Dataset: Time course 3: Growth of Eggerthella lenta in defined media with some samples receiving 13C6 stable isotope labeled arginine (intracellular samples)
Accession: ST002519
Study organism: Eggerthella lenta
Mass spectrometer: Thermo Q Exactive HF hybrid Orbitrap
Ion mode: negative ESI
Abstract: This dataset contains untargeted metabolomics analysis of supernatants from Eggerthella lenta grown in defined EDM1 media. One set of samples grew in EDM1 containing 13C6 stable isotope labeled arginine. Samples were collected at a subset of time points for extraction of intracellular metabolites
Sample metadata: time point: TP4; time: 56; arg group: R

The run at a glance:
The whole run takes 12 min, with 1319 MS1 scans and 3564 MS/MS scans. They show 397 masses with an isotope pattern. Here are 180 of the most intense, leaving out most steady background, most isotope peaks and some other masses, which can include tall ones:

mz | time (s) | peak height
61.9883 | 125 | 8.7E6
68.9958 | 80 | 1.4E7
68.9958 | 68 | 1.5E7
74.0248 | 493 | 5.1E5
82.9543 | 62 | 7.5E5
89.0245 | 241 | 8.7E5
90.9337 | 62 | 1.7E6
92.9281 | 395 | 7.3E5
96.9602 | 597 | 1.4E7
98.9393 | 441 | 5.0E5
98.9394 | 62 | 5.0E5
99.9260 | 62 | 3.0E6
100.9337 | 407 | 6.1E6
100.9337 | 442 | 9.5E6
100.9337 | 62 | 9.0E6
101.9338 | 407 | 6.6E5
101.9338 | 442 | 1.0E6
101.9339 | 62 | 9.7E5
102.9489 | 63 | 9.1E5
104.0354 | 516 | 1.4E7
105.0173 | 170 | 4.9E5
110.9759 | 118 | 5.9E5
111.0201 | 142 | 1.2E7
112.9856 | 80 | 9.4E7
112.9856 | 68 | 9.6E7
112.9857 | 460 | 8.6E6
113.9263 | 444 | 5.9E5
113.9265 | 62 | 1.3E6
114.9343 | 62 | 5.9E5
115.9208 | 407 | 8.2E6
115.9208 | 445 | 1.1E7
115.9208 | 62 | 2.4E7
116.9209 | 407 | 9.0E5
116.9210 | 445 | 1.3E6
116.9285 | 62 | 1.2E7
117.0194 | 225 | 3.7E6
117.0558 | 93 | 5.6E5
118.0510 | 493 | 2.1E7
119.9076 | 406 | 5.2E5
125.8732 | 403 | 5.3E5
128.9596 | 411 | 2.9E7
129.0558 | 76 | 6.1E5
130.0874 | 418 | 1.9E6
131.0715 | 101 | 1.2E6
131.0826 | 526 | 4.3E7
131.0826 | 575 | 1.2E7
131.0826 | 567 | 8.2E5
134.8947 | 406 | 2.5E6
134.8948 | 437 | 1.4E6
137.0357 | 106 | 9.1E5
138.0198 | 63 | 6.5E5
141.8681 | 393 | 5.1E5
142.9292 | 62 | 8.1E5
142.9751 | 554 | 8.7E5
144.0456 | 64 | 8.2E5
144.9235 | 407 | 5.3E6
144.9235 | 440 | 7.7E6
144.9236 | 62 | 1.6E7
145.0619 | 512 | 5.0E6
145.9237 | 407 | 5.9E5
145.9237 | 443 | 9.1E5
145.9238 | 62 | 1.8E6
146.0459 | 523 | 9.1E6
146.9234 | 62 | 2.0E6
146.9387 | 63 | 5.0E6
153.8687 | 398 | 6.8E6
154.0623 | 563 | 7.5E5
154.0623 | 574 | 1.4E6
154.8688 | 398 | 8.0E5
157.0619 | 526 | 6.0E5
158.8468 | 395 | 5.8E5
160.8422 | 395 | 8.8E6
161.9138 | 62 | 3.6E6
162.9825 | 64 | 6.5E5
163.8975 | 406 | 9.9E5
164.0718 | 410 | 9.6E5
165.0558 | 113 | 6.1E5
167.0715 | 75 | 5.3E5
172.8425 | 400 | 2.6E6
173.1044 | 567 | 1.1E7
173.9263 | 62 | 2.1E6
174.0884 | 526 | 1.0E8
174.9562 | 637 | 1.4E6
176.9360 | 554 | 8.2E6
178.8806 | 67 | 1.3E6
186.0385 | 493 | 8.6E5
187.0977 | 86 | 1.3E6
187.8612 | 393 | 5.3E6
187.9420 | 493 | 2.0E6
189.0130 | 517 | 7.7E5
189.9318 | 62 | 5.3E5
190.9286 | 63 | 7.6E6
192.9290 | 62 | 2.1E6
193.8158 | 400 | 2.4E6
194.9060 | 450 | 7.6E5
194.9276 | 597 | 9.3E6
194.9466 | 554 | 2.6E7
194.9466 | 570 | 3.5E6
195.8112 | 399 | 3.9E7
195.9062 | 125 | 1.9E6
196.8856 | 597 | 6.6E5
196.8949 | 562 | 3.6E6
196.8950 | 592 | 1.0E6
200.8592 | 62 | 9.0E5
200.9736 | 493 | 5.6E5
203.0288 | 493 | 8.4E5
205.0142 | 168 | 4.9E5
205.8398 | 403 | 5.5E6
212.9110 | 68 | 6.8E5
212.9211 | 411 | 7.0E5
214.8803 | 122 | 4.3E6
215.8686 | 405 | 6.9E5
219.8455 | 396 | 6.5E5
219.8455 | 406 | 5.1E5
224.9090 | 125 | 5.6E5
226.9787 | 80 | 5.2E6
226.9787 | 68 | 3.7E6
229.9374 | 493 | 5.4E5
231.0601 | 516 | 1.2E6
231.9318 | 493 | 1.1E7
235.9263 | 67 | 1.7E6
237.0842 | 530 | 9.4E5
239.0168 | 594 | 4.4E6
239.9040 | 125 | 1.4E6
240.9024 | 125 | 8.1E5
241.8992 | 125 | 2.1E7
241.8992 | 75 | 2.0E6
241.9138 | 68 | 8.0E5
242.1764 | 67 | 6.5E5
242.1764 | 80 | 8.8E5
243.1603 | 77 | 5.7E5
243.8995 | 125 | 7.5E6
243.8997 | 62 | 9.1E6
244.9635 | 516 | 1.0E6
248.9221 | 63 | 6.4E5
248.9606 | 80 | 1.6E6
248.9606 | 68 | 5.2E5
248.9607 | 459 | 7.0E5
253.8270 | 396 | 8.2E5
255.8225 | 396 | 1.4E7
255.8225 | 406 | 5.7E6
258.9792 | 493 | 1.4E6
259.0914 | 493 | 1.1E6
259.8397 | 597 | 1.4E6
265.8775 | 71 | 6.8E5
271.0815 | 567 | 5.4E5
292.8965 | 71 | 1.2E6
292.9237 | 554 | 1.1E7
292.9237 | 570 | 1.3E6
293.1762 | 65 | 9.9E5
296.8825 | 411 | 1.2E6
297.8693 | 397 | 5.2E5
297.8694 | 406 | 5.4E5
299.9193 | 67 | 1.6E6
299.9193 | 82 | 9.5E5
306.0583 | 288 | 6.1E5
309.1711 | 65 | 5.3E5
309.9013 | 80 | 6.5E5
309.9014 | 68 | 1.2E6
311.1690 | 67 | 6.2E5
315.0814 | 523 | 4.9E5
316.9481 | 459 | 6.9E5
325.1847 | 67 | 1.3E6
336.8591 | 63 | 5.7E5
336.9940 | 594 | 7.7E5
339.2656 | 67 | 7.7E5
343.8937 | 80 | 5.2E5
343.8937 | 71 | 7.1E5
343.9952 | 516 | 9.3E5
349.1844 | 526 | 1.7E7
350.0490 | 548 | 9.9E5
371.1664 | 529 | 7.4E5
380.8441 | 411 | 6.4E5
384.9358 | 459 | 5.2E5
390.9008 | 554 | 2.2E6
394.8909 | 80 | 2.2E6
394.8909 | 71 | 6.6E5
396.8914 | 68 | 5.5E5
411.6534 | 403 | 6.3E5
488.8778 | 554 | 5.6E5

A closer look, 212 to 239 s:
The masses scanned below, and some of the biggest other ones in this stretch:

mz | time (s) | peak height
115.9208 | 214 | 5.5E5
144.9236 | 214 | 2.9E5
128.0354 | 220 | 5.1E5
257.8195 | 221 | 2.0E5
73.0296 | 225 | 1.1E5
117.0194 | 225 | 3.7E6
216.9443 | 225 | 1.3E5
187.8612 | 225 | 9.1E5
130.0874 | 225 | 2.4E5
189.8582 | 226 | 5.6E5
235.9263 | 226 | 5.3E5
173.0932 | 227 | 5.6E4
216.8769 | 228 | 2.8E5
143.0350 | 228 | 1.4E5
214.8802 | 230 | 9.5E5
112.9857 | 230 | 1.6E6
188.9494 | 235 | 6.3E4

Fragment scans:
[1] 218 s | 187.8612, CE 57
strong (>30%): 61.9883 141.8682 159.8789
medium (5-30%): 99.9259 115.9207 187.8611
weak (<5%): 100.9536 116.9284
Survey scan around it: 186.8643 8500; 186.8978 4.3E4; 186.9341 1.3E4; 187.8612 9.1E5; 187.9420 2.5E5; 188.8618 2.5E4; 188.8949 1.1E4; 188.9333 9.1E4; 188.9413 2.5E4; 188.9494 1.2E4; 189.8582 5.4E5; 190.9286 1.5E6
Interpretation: Reads as inorganic or metal-containing ion.

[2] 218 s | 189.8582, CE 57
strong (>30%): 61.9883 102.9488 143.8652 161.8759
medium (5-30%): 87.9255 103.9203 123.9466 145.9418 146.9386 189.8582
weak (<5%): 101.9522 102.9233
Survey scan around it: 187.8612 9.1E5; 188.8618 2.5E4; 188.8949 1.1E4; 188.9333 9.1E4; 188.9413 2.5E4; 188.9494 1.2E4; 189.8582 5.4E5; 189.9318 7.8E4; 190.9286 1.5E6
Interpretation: Reads as inorganic or metal-containing ion.

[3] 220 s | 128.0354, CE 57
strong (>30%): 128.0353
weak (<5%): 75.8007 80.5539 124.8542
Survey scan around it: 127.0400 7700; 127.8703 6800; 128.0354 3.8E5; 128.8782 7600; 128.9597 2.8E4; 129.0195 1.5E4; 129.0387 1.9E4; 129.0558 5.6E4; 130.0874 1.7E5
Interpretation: Best ion formula, uncertain: C5H6NO3-. This scan alone may not settle the call.

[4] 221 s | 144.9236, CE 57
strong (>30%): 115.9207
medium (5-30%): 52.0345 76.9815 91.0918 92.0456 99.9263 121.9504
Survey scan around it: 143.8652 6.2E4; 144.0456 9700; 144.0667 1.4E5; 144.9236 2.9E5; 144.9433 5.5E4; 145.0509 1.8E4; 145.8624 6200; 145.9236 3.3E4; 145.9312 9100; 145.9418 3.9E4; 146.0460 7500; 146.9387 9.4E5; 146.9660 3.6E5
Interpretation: Reads as inorganic or metal-containing ion.

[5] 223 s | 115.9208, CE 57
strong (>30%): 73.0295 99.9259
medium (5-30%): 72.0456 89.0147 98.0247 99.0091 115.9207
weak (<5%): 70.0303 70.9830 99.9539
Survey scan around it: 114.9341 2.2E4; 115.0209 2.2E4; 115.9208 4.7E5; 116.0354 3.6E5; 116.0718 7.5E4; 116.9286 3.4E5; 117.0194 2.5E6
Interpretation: No annotation. The spectrum may be mixed.

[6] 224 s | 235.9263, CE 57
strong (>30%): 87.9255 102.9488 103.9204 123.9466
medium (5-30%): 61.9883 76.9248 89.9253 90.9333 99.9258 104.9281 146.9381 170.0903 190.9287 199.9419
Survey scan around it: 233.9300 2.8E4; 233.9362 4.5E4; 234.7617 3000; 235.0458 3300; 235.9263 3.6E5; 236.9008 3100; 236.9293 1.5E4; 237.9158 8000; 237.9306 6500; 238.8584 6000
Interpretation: Reads as inorganic or metal-containing ion.

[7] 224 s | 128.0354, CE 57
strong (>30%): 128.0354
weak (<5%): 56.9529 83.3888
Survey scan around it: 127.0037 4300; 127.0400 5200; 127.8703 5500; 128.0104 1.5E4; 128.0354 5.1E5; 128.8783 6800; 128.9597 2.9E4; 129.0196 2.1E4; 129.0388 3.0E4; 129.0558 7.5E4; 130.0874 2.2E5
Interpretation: Best ion formula, uncertain: C5H6NO3-. This scan alone may not settle the call.

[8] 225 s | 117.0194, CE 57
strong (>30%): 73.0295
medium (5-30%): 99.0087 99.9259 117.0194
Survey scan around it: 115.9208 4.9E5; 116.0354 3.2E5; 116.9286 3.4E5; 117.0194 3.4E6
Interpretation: [M-H]- of C4H6O4, probably Succinic acid, O=C(O)CCC(=O)O.
Peak assignments:
- 73.0295 C3H5O2- loss of CO2
- 99.0087 C4H3O3- loss of H2O
- 117.0194 precursor
Structure candidates for C4H6O4 [M-H]-, most likely first:
- Succinic acid, O=C(O)CCC(=O)O, p=0.75
- other, p=0.25

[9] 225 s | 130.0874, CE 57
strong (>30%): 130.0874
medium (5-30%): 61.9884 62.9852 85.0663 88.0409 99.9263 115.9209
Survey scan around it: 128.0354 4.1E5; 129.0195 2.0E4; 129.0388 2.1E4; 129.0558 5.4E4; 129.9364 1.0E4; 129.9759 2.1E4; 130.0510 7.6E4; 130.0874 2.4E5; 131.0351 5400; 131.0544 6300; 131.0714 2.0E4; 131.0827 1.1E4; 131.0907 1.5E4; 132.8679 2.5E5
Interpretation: Ion formula C6H12NO2-; adduct and structure open. This scan alone may not settle the call.

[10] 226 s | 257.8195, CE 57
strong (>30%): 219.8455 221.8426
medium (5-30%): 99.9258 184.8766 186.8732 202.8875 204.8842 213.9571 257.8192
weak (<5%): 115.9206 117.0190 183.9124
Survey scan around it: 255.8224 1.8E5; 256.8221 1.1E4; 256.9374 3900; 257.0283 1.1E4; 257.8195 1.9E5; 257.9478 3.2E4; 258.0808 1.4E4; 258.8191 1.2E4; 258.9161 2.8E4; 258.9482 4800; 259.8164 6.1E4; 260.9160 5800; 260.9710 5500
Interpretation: Reads as inorganic or metal-containing ion.

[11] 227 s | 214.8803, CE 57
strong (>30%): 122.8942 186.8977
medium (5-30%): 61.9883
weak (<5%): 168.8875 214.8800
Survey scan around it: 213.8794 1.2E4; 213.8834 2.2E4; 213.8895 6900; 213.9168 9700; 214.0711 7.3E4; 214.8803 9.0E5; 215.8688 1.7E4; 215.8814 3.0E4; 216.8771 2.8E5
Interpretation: Reads as inorganic or metal-containing ion.

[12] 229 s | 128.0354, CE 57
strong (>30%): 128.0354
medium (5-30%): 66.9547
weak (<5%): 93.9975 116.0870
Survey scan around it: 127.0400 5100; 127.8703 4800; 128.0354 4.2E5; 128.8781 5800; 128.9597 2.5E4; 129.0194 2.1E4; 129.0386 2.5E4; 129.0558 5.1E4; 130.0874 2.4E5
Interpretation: Ion formula C5H6NO3-; adduct and structure open.

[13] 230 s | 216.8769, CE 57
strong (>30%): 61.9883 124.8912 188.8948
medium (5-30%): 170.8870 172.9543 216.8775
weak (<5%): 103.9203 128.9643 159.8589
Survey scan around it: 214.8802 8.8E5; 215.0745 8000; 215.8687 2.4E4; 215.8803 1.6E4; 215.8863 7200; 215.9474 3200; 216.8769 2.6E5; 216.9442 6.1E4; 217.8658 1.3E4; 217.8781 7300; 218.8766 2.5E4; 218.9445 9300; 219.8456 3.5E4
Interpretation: Reads as inorganic or metal-containing ion.

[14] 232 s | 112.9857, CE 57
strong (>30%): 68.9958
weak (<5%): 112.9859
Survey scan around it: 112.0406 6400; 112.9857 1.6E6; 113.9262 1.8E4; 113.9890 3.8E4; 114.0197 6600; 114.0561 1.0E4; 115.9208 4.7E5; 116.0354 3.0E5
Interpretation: Tentatively Trifluoroacetic acid, O=C(O)C(F)(F)F (C2HF3O2, [M-H]-). This scan alone may not settle the call.
Peak assignments:
- 68.9958 CF3- loss of CO2
- 112.9859 precursor
Structure candidates for C2HF3O2 [M-H]-, most likely first:
- Trifluoroacetic acid, O=C(O)C(F)(F)F, p=0.55
- 2,2-difluoro-2-hydroxyacetyl fluoride, O=C(F)C(O)(F)F, p=0.06
- difluoromethyl carbonofluoridate, O=C(F)OC(F)F, p=0.03
- other, p=0.36

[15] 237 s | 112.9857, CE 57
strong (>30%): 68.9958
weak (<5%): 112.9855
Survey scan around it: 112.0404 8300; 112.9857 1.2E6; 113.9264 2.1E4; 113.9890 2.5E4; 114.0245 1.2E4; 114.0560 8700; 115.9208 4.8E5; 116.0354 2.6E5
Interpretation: Tentatively Trifluoroacetic acid, O=C(O)C(F)(F)F (C2HF3O2, [M-H]-). This scan alone may not settle the call.
Peak assignments:
- 68.9958 CF3- loss of CO2
- 112.9855 precursor
Structure candidates for C2HF3O2 [M-H]-, most likely first:
- Trifluoroacetic acid, O=C(O)C(F)(F)F, p=0.55
- 2,2-difluoro-2-hydroxyacetyl fluoride, O=C(F)C(O)(F)F, p=0.06
- difluoromethyl carbonofluoridate, O=C(F)OC(F)F, p=0.03
- other, p=0.36

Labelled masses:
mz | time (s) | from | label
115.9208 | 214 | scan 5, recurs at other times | unassigned (perhaps background, or a peak's tail)
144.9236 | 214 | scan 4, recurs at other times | probably an inorganic or metal-containing ion (perhaps background, or a peak's tail)
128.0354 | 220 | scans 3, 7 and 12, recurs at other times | tentatively C5H6NO3- (perhaps background, or a peak's tail)
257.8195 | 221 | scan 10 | probably an inorganic or metal-containing ion
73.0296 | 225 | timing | probably an in-source fragment of the molecule that gives 117.0194 (likely Succinic acid)
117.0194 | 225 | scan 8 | likely Succinic acid, C4H6O4 [M-H]-
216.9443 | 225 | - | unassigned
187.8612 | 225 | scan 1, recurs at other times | probably an inorganic or metal-containing ion (perhaps background, or a peak's tail)
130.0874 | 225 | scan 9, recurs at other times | probably C6H12NO2- (perhaps background, or a peak's tail)
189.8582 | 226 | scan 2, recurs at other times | probably an inorganic or metal-containing ion (perhaps background, or a peak's tail)
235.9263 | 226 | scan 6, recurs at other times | probably an inorganic or metal-containing ion (perhaps background, or a peak's tail)
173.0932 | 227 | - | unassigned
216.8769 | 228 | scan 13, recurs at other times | probably an inorganic or metal-containing ion (perhaps background, or a peak's tail)
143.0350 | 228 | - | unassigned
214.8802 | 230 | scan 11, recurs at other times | probably an inorganic or metal-containing ion (perhaps background, or a peak's tail)
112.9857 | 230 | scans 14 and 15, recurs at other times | tentatively Trifluoroacetic acid, C2HF3O2 [M-H]-, usually a lab contaminant (perhaps background, or a peak's tail)
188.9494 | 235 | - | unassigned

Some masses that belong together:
- At 225 s, 2 masses probably come from one molecule, likely Succinic acid (C4H6O4): 117.0194 [M-H]- and 73.0296 fragment.